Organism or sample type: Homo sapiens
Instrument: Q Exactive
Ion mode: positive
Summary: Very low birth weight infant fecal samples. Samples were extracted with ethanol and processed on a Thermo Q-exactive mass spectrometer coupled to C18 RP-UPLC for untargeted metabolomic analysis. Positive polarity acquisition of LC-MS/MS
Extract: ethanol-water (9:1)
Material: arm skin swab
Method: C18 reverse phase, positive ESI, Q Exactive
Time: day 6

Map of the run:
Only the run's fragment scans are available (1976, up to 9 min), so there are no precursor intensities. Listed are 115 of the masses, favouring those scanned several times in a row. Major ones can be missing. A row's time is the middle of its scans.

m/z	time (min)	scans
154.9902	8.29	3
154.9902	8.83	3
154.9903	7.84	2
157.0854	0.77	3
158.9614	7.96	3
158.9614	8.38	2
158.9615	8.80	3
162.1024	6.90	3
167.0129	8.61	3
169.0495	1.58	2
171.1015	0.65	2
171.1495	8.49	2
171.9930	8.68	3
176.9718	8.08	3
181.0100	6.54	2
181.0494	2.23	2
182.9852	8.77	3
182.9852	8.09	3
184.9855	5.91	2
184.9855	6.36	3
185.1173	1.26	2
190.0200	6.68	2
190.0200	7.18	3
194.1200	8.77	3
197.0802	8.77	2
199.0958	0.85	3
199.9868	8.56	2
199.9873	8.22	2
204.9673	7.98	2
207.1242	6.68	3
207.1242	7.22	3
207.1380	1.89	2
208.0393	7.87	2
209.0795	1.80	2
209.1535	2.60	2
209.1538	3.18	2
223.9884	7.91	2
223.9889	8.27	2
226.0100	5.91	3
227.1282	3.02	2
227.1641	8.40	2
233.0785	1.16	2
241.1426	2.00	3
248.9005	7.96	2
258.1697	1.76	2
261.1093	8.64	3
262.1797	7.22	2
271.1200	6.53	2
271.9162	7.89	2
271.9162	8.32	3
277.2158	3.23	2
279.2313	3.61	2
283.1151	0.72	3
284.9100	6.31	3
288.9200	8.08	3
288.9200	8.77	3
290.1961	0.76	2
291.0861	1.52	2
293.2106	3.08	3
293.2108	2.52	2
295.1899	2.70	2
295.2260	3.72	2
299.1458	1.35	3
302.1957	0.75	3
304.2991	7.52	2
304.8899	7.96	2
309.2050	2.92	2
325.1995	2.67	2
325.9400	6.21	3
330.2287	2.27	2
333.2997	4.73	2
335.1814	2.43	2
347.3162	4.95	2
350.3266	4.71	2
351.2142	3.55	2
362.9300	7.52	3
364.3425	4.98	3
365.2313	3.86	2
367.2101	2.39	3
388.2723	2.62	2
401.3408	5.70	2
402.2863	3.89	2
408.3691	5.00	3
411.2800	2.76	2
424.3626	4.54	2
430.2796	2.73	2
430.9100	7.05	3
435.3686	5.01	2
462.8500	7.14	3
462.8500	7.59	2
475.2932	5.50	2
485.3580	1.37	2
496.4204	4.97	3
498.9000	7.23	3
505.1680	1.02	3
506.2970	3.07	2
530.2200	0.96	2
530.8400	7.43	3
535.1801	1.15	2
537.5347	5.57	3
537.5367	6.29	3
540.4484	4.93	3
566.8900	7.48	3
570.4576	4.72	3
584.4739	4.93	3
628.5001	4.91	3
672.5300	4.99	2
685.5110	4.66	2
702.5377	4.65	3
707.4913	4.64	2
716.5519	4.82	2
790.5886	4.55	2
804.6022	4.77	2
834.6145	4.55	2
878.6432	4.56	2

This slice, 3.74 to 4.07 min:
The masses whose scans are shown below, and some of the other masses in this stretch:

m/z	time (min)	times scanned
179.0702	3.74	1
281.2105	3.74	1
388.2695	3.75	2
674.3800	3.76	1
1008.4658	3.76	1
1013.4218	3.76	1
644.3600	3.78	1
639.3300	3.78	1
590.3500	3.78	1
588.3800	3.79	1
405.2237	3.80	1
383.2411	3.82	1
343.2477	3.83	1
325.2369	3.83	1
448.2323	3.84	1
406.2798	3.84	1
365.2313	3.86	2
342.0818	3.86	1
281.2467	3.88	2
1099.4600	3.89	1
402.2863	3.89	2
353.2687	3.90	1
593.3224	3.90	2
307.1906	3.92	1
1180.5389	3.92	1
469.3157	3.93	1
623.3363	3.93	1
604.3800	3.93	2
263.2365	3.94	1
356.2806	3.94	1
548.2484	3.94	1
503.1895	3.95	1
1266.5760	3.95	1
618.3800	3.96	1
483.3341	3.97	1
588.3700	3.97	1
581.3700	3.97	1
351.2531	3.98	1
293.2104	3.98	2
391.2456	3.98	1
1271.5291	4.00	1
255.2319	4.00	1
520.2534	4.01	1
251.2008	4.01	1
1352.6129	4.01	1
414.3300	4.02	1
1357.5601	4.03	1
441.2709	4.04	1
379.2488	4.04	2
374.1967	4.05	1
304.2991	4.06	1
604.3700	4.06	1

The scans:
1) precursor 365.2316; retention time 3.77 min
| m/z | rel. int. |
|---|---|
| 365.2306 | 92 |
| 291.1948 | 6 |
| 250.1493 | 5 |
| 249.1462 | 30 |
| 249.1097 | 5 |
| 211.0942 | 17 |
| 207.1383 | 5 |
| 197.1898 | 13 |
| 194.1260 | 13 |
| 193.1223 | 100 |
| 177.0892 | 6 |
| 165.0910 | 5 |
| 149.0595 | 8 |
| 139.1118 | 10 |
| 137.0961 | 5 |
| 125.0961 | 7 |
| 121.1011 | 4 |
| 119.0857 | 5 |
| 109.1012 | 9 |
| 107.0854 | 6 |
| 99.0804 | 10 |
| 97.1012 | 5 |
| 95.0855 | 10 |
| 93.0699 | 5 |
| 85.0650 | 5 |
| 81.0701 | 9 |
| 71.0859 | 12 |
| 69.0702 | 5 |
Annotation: Ion formula probably C21H33O5+. A better scan would help confirm this. Confidence 0.88.
Annotated peaks: 69.0702 C5H9+; 71.0859 C5H11+; 81.0701 C6H9+; 85.0650 C5H9O+; 93.0699 C7H9+; 95.0855 C7H11+; 97.1012 C7H13+; 99.0804 C6H11O+; 107.0854 C8H11+; 109.1012 C8H13+; 119.0857 C9H11+; 121.1011 C9H13+; 125.0961 C8H13O+; 137.0961 C9H13O+; 139.1118 C9H15O+; 149.0595 C9H9O2+; 165.0910 C10H13O2+; 193.1223 C12H17O2+; 197.1898 C13H25O+; 207.1383 C13H19O2+; 291.1948 C18H27O3+; 365.2306 C21H33O5+ precursor

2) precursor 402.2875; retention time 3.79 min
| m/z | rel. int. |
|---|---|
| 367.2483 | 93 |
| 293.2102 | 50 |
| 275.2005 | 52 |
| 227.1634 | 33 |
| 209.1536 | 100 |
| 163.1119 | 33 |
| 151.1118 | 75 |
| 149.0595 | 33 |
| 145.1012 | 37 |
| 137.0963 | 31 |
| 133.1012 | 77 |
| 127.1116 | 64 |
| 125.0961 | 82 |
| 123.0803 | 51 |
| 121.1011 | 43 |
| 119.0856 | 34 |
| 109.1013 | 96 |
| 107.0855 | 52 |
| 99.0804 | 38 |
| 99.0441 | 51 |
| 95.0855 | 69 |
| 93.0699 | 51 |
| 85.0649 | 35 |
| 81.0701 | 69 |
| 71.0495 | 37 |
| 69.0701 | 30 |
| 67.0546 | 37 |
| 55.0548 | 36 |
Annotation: C21H40NO6+; most likely C21H36O6 as [M+NH4]+. No structure assigned. Confidence 0.81.
Ranked candidates for C21H36O6 [M+NH4]+: CCC1OC(=O)C(C)C(=O)C(C)C(O)C(C)CC(C)C(=O)C(C)C(O)C1C, p=0.14; CCCC1OC(=O)C(C)C(O)C(C)C(=O)C(C)CCC(=O)C(C)C(O)C1C, p=0.09; none of these, p=0.77
Annotated peaks: 55.0548 C4H7+; 67.0546 C5H7+; 69.0701 C5H9+; 71.0495 C4H7O+; 81.0701 C6H9+; 85.0649 C5H9O+; 93.0699 C7H9+; 95.0855 C7H11+; 99.0441 C5H7O2+; 99.0804 C6H11O+; 107.0855 C8H11+; 109.1013 C8H13+; 119.0856 C9H11+; 121.1011 C9H13+; 125.0961 C8H13O+; 127.1116 C8H15O+; 133.1012 C10H13+; 137.0963 C9H13O+; 145.1012 C11H13+; 149.0595 C9H9O2+; 151.1118 C10H15O+; 163.1119 C11H15O+; 209.1536 C13H21O2+; 227.1634 C13H23O3+; 275.2005 C18H27O2+; 293.2102 C18H29O3+; 367.2483 C21H35O5+

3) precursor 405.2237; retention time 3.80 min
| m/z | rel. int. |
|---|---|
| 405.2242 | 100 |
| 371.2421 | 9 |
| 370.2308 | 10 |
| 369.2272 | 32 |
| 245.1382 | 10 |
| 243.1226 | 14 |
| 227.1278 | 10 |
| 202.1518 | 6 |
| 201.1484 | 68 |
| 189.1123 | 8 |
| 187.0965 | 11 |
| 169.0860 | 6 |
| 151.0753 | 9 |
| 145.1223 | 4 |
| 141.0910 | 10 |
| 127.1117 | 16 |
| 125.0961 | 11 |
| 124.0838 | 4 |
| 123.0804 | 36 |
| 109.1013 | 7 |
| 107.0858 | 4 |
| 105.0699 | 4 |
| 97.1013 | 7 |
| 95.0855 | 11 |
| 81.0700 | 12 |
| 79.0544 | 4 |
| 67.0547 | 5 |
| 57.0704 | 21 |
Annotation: Ion formula probably C21H34NaO6+. This ion alone may not settle the call. Confidence 0.65.
Annotated peaks: 57.0704 C4H9+; 67.0547 C5H7+; 79.0544 C6H7+; 81.0700 C6H9+; 95.0855 C7H11+; 97.1013 C7H13+; 105.0699 C8H9+; 107.0858 C8H11+; 109.1013 C8H13+; 125.0961 C8H13O+; 127.1117 C8H15O+; 141.0910 C8H13O2+; 145.1223 C8H17O2+; 151.0753 C9H11O2+; 169.0860 C9H13O3+; 187.0965 C9H15O4+; 189.1123 C9H17O4+; 201.1484 C11H21O3+; 227.1278 C12H19O4+; 243.1226 C12H19O5+; 245.1382 C12H21O5+; 405.2242 C21H34NaO6+ precursor

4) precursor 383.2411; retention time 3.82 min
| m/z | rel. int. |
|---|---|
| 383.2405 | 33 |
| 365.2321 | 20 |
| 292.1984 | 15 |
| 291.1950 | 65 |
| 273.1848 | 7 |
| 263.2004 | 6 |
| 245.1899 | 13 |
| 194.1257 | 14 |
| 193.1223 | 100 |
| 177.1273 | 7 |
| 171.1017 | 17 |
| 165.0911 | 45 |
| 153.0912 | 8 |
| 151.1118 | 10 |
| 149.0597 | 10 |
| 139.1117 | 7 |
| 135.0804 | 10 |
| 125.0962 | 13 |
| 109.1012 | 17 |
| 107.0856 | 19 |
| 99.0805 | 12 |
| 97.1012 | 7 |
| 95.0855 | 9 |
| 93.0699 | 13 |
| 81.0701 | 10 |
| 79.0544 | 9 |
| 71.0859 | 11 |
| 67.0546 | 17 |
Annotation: C21H35O6+; most likely C21H34O6 as [M+H]+. No structure assigned. A better scan would help confirm this. Confidence 0.70.
Annotated peaks: 67.0546 C5H7+; 71.0859 C5H11+; 79.0544 C6H7+; 81.0701 C6H9+; 93.0699 C7H9+; 95.0855 C7H11+; 97.1012 C7H13+; 99.0805 C6H11O+; 107.0856 C8H11+; 109.1012 C8H13+; 125.0962 C8H13O+; 135.0804 C9H11O+; 139.1117 C9H15O+; 149.0597 C9H9O2+; 151.1118 C10H15O+; 153.0912 C9H13O2+; 165.0911 C10H13O2+; 171.1017 C9H15O3+; 177.1273 C12H17O+; 193.1223 C12H17O2+; 245.1899 C17H25O+; 263.2004 C17H27O2+; 273.1848 C18H25O2+; 291.1950 C18H27O3+; 365.2321 C21H33O5+; 383.2405 C21H35O6+ precursor

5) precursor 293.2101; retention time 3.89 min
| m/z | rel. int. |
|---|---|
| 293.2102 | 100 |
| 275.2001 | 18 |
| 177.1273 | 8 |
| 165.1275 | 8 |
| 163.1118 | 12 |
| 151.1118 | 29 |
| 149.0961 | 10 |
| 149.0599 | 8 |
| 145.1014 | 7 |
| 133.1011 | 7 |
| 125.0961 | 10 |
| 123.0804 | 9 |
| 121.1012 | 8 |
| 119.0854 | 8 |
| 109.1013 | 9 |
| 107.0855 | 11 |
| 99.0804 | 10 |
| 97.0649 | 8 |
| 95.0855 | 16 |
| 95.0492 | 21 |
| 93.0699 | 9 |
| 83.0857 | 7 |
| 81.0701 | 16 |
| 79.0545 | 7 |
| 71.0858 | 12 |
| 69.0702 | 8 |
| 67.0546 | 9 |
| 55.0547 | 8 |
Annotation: Ion formula C18H29O3+; adduct and structure open. Confidence 1.00.
Annotated peaks: 55.0547 C4H7+; 67.0546 C5H7+; 69.0702 C5H9+; 71.0858 C5H11+; 79.0545 C6H7+; 81.0701 C6H9+; 83.0857 C6H11+; 93.0699 C7H9+; 95.0492 C6H7O+; 95.0855 C7H11+; 97.0649 C6H9O+; 99.0804 C6H11O+; 107.0855 C8H11+; 109.1013 C8H13+; 119.0854 C9H11+; 121.1012 C9H13+; 125.0961 C8H13O+; 133.1011 C10H13+; 145.1014 C11H13+; 149.0599 C9H9O2+; 149.0961 C10H13O+; 151.1118 C10H15O+; 163.1118 C11H15O+; 165.1275 C11H17O+; 177.1273 C12H17O+; 275.2001 C18H27O2+; 293.2102 C18H29O3+ precursor

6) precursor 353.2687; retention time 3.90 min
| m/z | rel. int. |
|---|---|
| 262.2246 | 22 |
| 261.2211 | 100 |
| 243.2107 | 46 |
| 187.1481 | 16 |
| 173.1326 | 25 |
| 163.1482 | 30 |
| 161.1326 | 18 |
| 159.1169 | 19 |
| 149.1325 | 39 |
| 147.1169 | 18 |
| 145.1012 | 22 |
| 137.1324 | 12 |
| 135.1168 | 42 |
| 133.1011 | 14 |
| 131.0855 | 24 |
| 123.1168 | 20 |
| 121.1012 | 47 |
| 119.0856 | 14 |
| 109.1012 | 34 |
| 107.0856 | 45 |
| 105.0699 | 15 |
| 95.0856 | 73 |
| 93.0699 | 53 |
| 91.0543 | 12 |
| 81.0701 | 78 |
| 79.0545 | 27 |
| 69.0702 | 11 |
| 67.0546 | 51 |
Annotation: A weak lead: MG 18:3, C21H36O4, [M+H]+. Confidence 0.57.
Annotated peaks: 67.0546 C5H7+; 69.0702 C5H9+; 79.0545 C6H7+; 81.0701 C6H9+; 91.0543 C7H7+; 93.0699 C7H9+; 95.0856 C7H11+; 105.0699 C8H9+; 107.0856 C8H11+; 109.1012 C8H13+; 119.0856 C9H11+; 121.1012 C9H13+; 123.1168 C9H15+; 131.0855 C10H11+; 133.1011 C10H13+; 135.1168 C10H15+; 137.1324 C10H17+; 145.1012 C11H13+; 147.1169 C11H15+; 149.1325 C11H17+; 159.1169 C12H15+; 161.1326 C12H17+; 163.1482 C12H19+; 173.1326 C13H17+; 187.1481 C14H19+; 243.2107 C18H27+; 261.2211 C18H29O+

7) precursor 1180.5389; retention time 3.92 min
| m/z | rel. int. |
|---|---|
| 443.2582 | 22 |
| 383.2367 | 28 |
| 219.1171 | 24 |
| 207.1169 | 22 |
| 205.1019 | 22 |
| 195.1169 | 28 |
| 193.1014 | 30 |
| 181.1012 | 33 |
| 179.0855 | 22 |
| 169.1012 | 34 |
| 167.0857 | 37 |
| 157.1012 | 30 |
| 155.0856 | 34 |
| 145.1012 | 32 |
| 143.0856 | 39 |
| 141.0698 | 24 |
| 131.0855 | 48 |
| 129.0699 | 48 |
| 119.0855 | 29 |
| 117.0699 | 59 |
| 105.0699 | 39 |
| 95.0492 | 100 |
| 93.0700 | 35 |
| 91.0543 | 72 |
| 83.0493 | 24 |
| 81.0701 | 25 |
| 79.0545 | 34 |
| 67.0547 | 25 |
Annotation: Low-mass fragments fit 169.1012 C13H13+, 157.1012 C12H13+, 155.0856 C12H11+, 145.1012 C11H13+, 143.0856 C11H11+, 141.0698 C11H9+, 131.0855 C10H11+, 129.0699 C10H9+, 119.0855 C9H11+, 117.0699 C9H9+, 105.0699 C8H9+, 93.0700 C7H9+, 91.0543 C7H7+, 81.0701 C6H9+, 79.0545 C6H7+, 67.0547 C5H7+.

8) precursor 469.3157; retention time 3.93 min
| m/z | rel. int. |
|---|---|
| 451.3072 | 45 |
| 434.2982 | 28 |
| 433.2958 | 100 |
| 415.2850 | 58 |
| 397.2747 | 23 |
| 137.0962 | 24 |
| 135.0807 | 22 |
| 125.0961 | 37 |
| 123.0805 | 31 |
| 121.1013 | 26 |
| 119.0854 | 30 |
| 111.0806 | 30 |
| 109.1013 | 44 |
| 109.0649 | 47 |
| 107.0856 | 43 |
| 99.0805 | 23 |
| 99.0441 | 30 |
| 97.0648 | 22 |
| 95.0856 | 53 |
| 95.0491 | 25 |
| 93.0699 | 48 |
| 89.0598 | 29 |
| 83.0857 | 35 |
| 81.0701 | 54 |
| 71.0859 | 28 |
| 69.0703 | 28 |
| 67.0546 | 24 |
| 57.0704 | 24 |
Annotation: Ion formula probably C23H49O7S+. A better scan would help confirm this. Confidence 0.62.
Annotated peaks: 57.0704 C4H9+; 67.0546 C5H7+; 69.0703 C5H9+; 71.0859 C5H11+; 81.0701 C6H9+; 83.0857 C6H11+; 89.0598 C4H9O2+; 93.0699 C7H9+; 95.0491 C6H7O+; 95.0856 C7H11+; 97.0648 C6H9O+; 99.0441 C5H7O2+; 99.0805 C6H11O+; 107.0856 C8H11+; 109.0649 C7H9O+; 109.1013 C8H13+; 111.0806 C7H11O+; 119.0854 C9H11+; 121.1013 C9H13+; 125.0961 C8H13O+; 135.0807 C9H11O+; 137.0962 C9H13O+; 397.2747 C23H41O3S+; 415.2850 C23H43O4S+; 433.2958 C23H45O5S+; 451.3072 C23H47O6S+

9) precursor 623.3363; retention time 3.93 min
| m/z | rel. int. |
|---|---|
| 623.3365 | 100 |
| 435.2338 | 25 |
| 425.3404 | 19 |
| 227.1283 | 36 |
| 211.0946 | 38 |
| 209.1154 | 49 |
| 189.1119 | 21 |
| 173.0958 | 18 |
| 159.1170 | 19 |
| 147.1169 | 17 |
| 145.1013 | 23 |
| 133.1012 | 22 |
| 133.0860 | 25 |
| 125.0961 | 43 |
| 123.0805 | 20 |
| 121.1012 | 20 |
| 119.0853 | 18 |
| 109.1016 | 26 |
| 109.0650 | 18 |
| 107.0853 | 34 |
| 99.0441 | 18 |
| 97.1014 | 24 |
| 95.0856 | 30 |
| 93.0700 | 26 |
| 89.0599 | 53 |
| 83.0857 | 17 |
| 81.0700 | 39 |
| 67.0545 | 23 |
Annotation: C31H52NaO11+; most likely C31H52O11 as [M+Na]+. No structure assigned. A better scan would help confirm this. Confidence 0.75.
Annotated peaks: 67.0545 C5H7+; 81.0700 C6H9+; 83.0857 C6H11+; 89.0599 C4H9O2+; 93.0700 C7H9+; 95.0856 C7H11+; 97.1014 C7H13+; 99.0441 C5H7O2+; 107.0853 C8H11+; 109.0650 C7H9O+; 109.1016 C8H13+; 119.0853 C9H11+; 121.1012 C9H13+; 125.0961 C8H13O+; 133.0860 C6H13O3+; 133.1012 C10H13+; 145.1013 C11H13+; 147.1169 C11H15+; 159.1170 C12H15+; 173.0958 C12H13O+; 189.1119 C9H17O4+; 209.1154 C10H18NaO3+; 211.0946 C9H16NaO4+; 227.1283 C12H19O4+; 435.2338 C22H36NaO7+; 623.3365 C31H52NaO11+ precursor

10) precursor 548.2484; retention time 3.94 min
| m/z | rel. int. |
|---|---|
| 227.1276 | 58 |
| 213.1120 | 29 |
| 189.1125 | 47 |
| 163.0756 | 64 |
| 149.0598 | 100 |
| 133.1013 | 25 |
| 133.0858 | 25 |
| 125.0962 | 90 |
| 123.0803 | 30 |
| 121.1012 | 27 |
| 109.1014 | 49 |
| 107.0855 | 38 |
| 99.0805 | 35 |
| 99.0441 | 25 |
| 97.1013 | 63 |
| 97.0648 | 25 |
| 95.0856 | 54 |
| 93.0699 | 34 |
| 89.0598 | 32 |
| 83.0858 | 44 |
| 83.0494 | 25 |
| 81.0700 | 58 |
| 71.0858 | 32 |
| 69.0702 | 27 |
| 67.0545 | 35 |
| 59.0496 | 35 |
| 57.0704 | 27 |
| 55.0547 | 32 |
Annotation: Low-mass fragments fit 133.1013 C10H13+, 121.1012 C9H13+, 109.1014 C8H13+, 107.0855 C8H11+, 97.1013 C7H13+, 95.0856 C7H11+, 93.0699 C7H9+, 89.0598 C4H9O2+, 83.0858 C6H11+, 81.0700 C6H9+, 71.0858 C5H11+, 69.0702 C5H9+, 67.0545 C5H7+, 59.0496 C3H7O+, 57.0704 C4H9+, 55.0547 C4H7+. Ranked ion formulas (unconfirmed): C28H38NO10+, score 0.23.

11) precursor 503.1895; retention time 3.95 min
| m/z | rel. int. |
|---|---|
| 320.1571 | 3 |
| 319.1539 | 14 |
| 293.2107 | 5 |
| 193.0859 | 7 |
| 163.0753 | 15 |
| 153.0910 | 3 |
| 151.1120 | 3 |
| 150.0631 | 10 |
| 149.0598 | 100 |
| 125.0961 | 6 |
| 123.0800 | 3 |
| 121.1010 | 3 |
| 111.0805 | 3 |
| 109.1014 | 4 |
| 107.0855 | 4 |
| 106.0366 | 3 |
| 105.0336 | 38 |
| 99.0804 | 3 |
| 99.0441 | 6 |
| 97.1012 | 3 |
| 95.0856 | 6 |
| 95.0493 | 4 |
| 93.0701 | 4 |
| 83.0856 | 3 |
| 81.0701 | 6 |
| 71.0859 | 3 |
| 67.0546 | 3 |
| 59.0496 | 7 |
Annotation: C26H31O10+; most likely C26H30O10 as [M+H]+. No structure assigned. A better scan would help confirm this. Confidence 0.74.
Ranked candidates for C26H30O10 [M+H]+: O=C(CCC(=O)OCCOCCOC(=O)c1ccccc1)OCCOCCOC(=O)c1ccccc1 (in silico), p=0.12; none of these, p=0.88
Annotated peaks: 59.0496 C3H7O+; 81.0701 C6H9+; 95.0493 C6H7O+; 95.0856 C7H11+; 99.0441 C5H7O2+; 105.0336 C7H5O+; 107.0855 C8H11+; 109.1014 C8H13+; 125.0961 C8H13O+; 149.0598 C9H9O2+; 163.0753 C10H11O2+; 193.0859 C11H13O3+; 319.1539 C18H23O5+

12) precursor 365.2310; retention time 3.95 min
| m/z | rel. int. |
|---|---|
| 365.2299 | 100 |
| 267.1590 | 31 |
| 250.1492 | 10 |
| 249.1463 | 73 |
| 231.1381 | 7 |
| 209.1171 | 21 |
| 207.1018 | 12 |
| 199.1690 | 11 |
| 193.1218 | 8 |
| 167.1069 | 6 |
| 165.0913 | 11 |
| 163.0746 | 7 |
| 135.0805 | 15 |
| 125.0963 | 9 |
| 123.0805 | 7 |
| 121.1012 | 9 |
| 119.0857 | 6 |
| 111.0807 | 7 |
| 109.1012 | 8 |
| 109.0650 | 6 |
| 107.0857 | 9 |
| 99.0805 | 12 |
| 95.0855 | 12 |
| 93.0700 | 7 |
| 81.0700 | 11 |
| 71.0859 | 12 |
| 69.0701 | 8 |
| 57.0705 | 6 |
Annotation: Ion formula probably C21H33O5+. A better scan would help confirm this. Confidence 0.80.
Annotated peaks: 57.0705 C4H9+; 69.0701 C5H9+; 71.0859 C5H11+; 81.0700 C6H9+; 93.0700 C7H9+; 95.0855 C7H11+; 99.0805 C6H11O+; 107.0857 C8H11+; 109.0650 C7H9O+; 109.1012 C8H13+; 111.0807 C7H11O+; 119.0857 C9H11+; 121.1012 C9H13+; 125.0963 C8H13O+; 135.0805 C9H11O+; 163.0746 C10H11O2+; 165.0913 C10H13O2+; 167.1069 C10H15O2+; 193.1218 C12H17O2+; 199.1690 C12H23O2+; 207.1018 C12H15O3+; 209.1171 C12H17O3+; 231.1381 C15H19O2+; 267.1590 C15H23O4+; 365.2299 C21H33O5+ precursor

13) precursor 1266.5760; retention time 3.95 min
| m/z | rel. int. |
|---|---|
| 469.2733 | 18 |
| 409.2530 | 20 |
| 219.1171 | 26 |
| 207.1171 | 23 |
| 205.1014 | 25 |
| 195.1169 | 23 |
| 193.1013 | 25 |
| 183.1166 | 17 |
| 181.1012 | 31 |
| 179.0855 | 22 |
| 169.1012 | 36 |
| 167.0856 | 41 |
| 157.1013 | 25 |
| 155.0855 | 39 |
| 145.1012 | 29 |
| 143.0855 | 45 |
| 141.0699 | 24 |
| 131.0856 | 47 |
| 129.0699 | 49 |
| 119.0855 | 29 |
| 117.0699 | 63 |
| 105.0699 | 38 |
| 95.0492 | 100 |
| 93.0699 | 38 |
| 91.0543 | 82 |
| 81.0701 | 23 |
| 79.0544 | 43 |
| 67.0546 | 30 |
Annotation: Low-mass fragments fit 169.1012 C13H13+, 157.1013 C12H13+, 155.0855 C12H11+, 145.1012 C11H13+, 143.0855 C11H11+, 141.0699 C11H9+, 131.0856 C10H11+, 129.0699 C10H9+, 119.0855 C9H11+, 117.0699 C9H9+, 105.0699 C8H9+, 93.0699 C7H9+, 91.0543 C7H7+, 81.0701 C6H9+, 79.0544 C6H7+, 67.0546 C5H7+.

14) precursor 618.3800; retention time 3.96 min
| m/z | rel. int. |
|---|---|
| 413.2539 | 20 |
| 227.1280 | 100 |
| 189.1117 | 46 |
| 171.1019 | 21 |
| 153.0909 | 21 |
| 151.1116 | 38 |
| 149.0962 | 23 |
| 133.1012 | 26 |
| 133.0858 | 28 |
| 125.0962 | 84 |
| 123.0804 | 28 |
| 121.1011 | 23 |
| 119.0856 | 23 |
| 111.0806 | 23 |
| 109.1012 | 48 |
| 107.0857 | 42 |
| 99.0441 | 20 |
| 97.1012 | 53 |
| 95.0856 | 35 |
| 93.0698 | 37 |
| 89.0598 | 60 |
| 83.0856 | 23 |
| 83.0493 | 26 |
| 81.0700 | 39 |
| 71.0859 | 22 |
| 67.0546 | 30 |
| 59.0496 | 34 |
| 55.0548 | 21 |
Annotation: Comes out with scan 9, and together they fit one molecule, C31H52O11, as [M+Na]+ there and [M+NH4]+ here. The ion is then C31H56NO11+.
Annotated peaks: 55.0548 C4H7+; 59.0496 C3H7O+; 67.0546 C5H7+; 71.0859 C5H11+; 81.0700 C6H9+; 83.0493 C5H7O+; 83.0856 C6H11+; 89.0598 C4H9O2+; 93.0698 C7H9+; 95.0856 C7H11+; 97.1012 C7H13+; 99.0441 C5H7O2+; 107.0857 C8H11+; 109.1012 C8H13+; 111.0806 C7H11O+; 119.0856 C9H11+; 121.1011 C9H13+; 125.0962 C8H13O+; 133.0858 C6H13O3+; 133.1012 C10H13+; 149.0962 C10H13O+; 151.1116 C10H15O+; 153.0909 C9H13O2+; 171.1019 C9H15O3+; 189.1117 C9H17O4+; 227.1280 C12H19O4+; 413.2539 C22H37O7+

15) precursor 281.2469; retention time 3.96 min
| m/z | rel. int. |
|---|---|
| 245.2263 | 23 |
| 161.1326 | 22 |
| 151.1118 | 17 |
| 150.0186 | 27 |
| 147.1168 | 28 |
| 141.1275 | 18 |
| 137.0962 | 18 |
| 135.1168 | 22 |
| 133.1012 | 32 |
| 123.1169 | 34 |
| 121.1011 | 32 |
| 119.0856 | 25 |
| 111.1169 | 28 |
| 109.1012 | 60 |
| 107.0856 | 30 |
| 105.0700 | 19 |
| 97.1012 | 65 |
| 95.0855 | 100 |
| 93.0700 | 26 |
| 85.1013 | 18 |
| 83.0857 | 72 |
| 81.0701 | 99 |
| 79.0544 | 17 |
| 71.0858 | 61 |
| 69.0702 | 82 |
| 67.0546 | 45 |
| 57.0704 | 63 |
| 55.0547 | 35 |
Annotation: Ion formula C18H33O2+; adduct and structure open. Confidence 1.00.
Annotated peaks: 55.0547 C4H7+; 57.0704 C4H9+; 67.0546 C5H7+; 69.0702 C5H9+; 71.0858 C5H11+; 79.0544 C6H7+; 81.0701 C6H9+; 83.0857 C6H11+; 85.1013 C6H13+; 93.0700 C7H9+; 95.0855 C7H11+; 97.1012 C7H13+; 105.0700 C8H9+; 107.0856 C8H11+; 109.1012 C8H13+; 111.1169 C8H15+; 119.0856 C9H11+; 121.1011 C9H13+; 123.1169 C9H15+; 133.1012 C10H13+; 135.1168 C10H15+; 137.0962 C9H13O+; 141.1275 C9H17O+; 147.1168 C11H15+; 151.1118 C10H15O+; 245.2263 C18H29+

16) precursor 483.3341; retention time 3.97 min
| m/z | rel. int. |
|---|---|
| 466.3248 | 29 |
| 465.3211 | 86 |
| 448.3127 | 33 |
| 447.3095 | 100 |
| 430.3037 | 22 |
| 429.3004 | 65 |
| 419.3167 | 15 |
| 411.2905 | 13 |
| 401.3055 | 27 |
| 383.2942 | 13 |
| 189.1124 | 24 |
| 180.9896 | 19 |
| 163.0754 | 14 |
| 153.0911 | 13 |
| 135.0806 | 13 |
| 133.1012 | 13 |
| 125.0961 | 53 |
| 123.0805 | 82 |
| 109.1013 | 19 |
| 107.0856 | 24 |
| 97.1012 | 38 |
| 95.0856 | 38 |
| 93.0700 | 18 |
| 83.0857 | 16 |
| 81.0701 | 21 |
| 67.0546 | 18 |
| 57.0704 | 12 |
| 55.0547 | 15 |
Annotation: Ion formula probably C27H47O7+. A better scan would help confirm this. Confidence 0.77.
Annotated peaks: 55.0547 C4H7+; 57.0704 C4H9+; 67.0546 C5H7+; 81.0701 C6H9+; 83.0857 C6H11+; 93.0700 C7H9+; 95.0856 C7H11+; 97.1012 C7H13+; 107.0856 C8H11+; 109.1013 C8H13+; 125.0961 C8H13O+; 133.1012 C10H13+; 135.0806 C9H11O+; 153.0911 C9H13O2+; 163.0754 C10H11O2+; 189.1124 C9H17O4+; 383.2942 C26H39O2+; 401.3055 C26H41O3+; 411.2905 C27H39O3+; 419.3167 C26H43O4+; 429.3004 C27H41O4+; 447.3095 C27H43O5+; 465.3211 C27H45O6+

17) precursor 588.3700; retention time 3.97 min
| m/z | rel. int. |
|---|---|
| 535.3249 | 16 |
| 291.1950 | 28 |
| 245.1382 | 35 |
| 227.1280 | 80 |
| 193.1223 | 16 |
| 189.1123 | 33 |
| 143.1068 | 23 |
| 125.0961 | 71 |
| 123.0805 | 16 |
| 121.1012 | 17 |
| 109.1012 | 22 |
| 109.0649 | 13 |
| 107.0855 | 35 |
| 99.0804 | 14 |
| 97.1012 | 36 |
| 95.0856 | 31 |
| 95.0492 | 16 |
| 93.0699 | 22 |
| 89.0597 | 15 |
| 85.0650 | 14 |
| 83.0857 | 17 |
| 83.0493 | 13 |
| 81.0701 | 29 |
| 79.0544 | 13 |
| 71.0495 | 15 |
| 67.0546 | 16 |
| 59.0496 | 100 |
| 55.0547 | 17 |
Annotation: C30H54NO10+; most likely C30H50O10 as [M+NH4]+. No structure assigned. Confidence 0.86.
Annotated peaks: 55.0547 C4H7+; 59.0496 C3H7O+; 67.0546 C5H7+; 71.0495 C4H7O+; 79.0544 C6H7+; 81.0701 C6H9+; 83.0493 C5H7O+; 83.0857 C6H11+; 85.0650 C5H9O+; 89.0597 C4H9O2+; 93.0699 C7H9+; 95.0492 C6H7O+; 95.0856 C7H11+; 97.1012 C7H13+; 99.0804 C6H11O+; 107.0855 C8H11+; 109.0649 C7H9O+; 109.1012 C8H13+; 121.1012 C9H13+; 125.0961 C8H13O+; 143.1068 C8H15O2+; 189.1123 C9H17O4+; 193.1223 C12H17O2+; 227.1280 C12H19O4+; 245.1382 C12H21O5+; 291.1950 C18H27O3+; 535.3249 C30H47O8+

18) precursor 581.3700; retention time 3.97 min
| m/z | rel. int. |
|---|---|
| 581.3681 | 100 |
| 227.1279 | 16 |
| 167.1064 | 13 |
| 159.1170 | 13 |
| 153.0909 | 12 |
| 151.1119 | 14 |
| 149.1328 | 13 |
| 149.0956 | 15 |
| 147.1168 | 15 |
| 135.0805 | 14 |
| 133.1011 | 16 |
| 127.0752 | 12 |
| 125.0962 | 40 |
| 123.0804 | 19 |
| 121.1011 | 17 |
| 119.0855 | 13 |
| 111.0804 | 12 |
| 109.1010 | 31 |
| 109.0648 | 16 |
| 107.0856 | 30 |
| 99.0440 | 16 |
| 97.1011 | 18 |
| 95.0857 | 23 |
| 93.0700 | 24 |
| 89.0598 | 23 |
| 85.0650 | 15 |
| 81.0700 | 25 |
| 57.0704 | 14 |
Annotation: Low-mass fragments fit 159.1170 C12H15+, 149.1328 C11H17+, 147.1168 C11H15+, 133.1011 C10H13+, 121.1011 C9H13+, 119.0855 C9H11+, 109.1010 C8H13+, 107.0856 C8H11+, 97.1011 C7H13+, 95.0857 C7H11+, 93.0700 C7H9+, 89.0598 C4H9O2+, 81.0700 C6H9+, 57.0704 C4H9+. Ranked ion formulas (unconfirmed): C32H53O9+, score 0.22. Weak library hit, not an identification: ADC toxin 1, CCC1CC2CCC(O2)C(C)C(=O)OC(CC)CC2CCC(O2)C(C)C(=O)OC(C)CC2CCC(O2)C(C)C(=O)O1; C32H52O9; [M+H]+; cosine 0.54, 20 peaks.

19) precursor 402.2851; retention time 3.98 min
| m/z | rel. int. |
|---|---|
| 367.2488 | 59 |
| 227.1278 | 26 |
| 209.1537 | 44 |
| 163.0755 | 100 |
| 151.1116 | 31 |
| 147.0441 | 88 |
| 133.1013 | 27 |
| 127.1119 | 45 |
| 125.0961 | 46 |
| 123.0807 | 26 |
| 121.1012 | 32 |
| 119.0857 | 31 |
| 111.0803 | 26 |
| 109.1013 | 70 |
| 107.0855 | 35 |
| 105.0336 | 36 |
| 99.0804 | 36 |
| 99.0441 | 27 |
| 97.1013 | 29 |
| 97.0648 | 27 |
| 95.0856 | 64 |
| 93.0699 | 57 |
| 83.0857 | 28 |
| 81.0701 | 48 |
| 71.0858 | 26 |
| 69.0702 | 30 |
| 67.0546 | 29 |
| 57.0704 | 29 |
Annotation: C21H40NO6+; most likely C21H36O6 as [M+NH4]+. No structure assigned. Confidence 0.80.
Ranked candidates for C21H36O6 [M+NH4]+: CCC1OC(=O)C(C)C(=O)C(C)C(O)C(C)CC(C)C(=O)C(C)C(O)C1C, p=0.14; CCCC1OC(=O)C(C)C(O)C(C)C(=O)C(C)CCC(=O)C(C)C(O)C1C, p=0.09; none of these, p=0.77
Annotated peaks: 57.0704 C4H9+; 67.0546 C5H7+; 69.0702 C5H9+; 71.0858 C5H11+; 81.0701 C6H9+; 83.0857 C6H11+; 93.0699 C7H9+; 95.0856 C7H11+; 97.0648 C6H9O+; 97.1013 C7H13+; 99.0441 C5H7O2+; 99.0804 C6H11O+; 105.0336 C7H5O+; 107.0855 C8H11+; 109.1013 C8H13+; 111.0803 C7H11O+; 119.0857 C9H11+; 121.1012 C9H13+; 125.0961 C8H13O+; 127.1119 C8H15O+; 133.1013 C10H13+; 147.0441 C9H7O2+; 151.1116 C10H15O+; 163.0755 C10H11O2+; 209.1537 C13H21O2+; 227.1278 C12H19O4+; 367.2488 C21H35O5+

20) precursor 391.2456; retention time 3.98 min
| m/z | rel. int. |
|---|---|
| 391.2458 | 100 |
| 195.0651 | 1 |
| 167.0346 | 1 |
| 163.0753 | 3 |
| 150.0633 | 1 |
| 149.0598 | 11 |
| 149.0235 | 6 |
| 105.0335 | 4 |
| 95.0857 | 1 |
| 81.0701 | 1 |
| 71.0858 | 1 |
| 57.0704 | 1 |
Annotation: C21H36NaO5+; most likely C21H36O5 as [M+Na]+. No structure assigned. A better scan would help confirm this. Confidence 0.88.
Annotated peaks: 57.0704 C4H9+; 71.0858 C5H11+; 81.0701 C6H9+; 95.0857 C7H11+; 105.0335 C7H5O+; 149.0235 C8H5O3+; 149.0598 C9H9O2+; 163.0753 C10H11O2+; 167.0346 C8H7O4+; 195.0651 C10H11O4+; 391.2458 C21H36NaO5+ precursor

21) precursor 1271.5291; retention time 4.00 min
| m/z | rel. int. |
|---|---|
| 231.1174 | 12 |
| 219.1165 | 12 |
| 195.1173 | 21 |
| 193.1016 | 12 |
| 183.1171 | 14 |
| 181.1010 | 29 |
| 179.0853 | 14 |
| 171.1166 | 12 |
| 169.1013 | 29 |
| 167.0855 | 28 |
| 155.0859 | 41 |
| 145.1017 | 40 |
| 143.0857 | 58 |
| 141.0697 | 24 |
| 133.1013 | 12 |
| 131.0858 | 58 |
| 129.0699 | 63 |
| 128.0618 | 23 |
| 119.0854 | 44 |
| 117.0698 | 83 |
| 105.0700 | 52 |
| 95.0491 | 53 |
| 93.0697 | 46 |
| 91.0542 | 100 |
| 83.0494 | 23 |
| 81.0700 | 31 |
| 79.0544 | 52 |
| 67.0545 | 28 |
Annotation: Low-mass fragments fit 171.1166 C13H15+, 169.1013 C13H13+, 155.0859 C12H11+, 145.1017 C11H13+, 143.0857 C11H11+, 141.0697 C11H9+, 133.1013 C10H13+, 131.0858 C10H11+, 129.0699 C10H9+, 119.0854 C9H11+, 117.0698 C9H9+, 105.0700 C8H9+, 93.0697 C7H9+, 91.0542 C7H7+, 81.0700 C6H9+, 79.0544 C6H7+, 67.0545 C5H7+.

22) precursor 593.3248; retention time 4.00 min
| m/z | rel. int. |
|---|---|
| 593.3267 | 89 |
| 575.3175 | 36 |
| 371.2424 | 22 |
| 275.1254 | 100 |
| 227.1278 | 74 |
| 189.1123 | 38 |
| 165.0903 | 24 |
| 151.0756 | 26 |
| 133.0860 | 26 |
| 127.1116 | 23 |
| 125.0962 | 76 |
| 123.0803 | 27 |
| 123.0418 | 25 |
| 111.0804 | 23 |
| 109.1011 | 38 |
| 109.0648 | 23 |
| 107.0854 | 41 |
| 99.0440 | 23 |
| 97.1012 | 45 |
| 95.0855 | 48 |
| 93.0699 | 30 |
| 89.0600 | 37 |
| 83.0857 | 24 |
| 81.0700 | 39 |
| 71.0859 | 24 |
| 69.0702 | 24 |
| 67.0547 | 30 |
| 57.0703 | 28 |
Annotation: Comes out with scan 17, and the two masses fit one molecule, C30H50O10, as [M+NH4]+ there and [M+Na]+ here. That would make the ion C30H50NaO10+.
Annotated peaks: 57.0703 C4H9+; 67.0547 C5H7+; 69.0702 C5H9+; 71.0859 C5H11+; 81.0700 C6H9+; 83.0857 C6H11+; 89.0600 C4H9O2+; 93.0699 C7H9+; 95.0855 C7H11+; 97.1012 C7H13+; 99.0440 C5H7O2+; 107.0854 C8H11+; 109.0648 C7H9O+; 109.1011 C8H13+; 111.0804 C7H11O+; 123.0418 C5H8NaO2+; 125.0962 C8H13O+; 127.1116 C8H15O+; 133.0860 C6H13O3+; 151.0756 C9H11O2+; 165.0903 C10H13O2+; 189.1123 C9H17O4+; 227.1278 C12H19O4+; 275.1254 C14H20NaO4+; 575.3175 C30H48NaO9+; 593.3267 C30H50NaO10+ precursor

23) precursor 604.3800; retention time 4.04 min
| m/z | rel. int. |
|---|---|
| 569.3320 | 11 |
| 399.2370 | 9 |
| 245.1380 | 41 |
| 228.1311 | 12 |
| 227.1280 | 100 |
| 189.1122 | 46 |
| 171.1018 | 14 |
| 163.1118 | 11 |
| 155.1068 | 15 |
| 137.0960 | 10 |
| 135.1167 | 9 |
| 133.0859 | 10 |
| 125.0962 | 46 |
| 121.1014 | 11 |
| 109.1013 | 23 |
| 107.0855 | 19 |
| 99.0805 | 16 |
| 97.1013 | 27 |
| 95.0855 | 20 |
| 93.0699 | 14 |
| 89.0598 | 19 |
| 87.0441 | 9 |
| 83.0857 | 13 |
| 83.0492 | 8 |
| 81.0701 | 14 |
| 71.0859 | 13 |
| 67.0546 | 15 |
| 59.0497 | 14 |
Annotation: Tentatively Cc1cc(CCC(=O)OCCOCCOCCOC(=O)CCc2cc(C)c(O)c(C(C)(C)C)c2)cc(C(C)(C)C)c1O (C34H50O8, [M+NH4]+). A better scan would help confirm this. Confidence 0.59.
Ranked candidates for C34H50O8 [M+NH4]+: Cc1cc(CCC(=O)OCCOCCOCCOC(=O)CCc2cc(C)c(O)c(C(C)(C)C)c2)cc(C(C)(C)C)c1O, p=0.59; none of these, p=0.41
Annotated peaks: 59.0497 C3H7O+; 67.0546 C5H7+; 71.0859 C5H11+; 81.0701 C6H9+; 83.0492 C5H7O+; 83.0857 C6H11+; 87.0441 C4H7O2+; 93.0699 C7H9+; 95.0855 C7H11+; 97.1013 C7H13+; 99.0805 C6H11O+; 107.0855 C8H11+; 109.1013 C8H13+; 121.1014 C9H13+; 125.0962 C8H13O+; 135.1167 C10H15+; 137.0960 C9H13O+; 155.1068 C9H15O2+; 163.1118 C11H15O+; 171.1018 C9H15O3+; 189.1122 C9H17O4+; 227.1280 C12H19O4+; 245.1380 C12H21O5+; 399.2370 C21H35O7+

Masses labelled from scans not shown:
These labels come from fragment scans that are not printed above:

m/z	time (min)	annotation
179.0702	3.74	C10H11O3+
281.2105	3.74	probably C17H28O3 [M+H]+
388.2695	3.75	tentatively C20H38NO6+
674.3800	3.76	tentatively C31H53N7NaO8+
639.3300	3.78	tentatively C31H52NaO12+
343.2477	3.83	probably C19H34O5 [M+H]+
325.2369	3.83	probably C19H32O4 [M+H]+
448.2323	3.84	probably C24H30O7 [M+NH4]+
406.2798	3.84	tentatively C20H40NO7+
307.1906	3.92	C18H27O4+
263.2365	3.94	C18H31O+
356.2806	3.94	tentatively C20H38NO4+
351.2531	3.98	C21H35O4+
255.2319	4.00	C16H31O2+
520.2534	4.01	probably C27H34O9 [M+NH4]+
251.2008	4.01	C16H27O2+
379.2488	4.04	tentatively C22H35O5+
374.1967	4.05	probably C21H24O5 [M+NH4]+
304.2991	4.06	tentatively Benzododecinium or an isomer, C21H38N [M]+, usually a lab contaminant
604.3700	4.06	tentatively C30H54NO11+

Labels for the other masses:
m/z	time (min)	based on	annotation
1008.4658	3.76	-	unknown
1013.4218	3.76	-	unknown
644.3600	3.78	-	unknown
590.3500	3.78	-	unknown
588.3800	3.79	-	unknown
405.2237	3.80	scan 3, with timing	probably [M+Na]+ of the molecule that gives 383.2411 (C21H34O6)
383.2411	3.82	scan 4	probably C21H34O6 [M+H]+
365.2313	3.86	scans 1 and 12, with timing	tentatively C21H33O5+, though it may just be [M+Na]+ of the molecule that gives 343.2477 (C19H34O5)
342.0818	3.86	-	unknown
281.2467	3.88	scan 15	C18H33O2+
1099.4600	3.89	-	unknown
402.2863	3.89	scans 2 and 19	probably C21H36O6 [M+NH4]+
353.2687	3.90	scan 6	tentatively MG 18:3, C21H36O4 [M+H]+
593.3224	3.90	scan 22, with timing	probably [M+Na]+ of the molecule that gives 588.3700 (C30H50O10)
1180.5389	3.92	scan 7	unknown
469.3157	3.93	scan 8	tentatively C23H49O7S+
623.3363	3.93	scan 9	probably C31H52O11 [M+Na]+
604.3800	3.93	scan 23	tentatively Cc1cc(CCC(=O)OCCOCCOCCOC(=O)CCc2cc(C)c(O)c(C(C)(C)C)c2)cc(C(C)(C)C)c1O, C34H50O8 [M+NH4]+, usually a lab contaminant
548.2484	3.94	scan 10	unknown
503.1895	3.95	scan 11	probably C26H30O10 [M+H]+
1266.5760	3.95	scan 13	unknown
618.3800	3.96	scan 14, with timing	probably [M+NH4]+ of the molecule that gives 623.3363 (C31H52O11)
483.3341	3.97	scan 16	tentatively C27H47O7+
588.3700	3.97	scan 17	probably C30H50O10 [M+NH4]+
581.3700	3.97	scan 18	unknown
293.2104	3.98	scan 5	C18H29O3+
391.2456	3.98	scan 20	probably C21H36O5 [M+Na]+
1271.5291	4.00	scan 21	unknown
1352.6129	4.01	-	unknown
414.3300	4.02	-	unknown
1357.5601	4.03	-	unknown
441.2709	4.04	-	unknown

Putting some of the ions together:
- At 3.82 min, 2 masses probably come from one molecule, C21H34O6: 383.2411 [M+H]+ and 405.2237 [M+Na]+.
- At 3.93 min, 2 masses probably come from one molecule, C31H52O11: 623.3363 [M+Na]+ and 618.3800 [M+NH4]+.
- At 3.97 min, 2 masses probably come from one molecule, C30H50O10: 588.3700 [M+NH4]+ and 593.3224 [M+Na]+.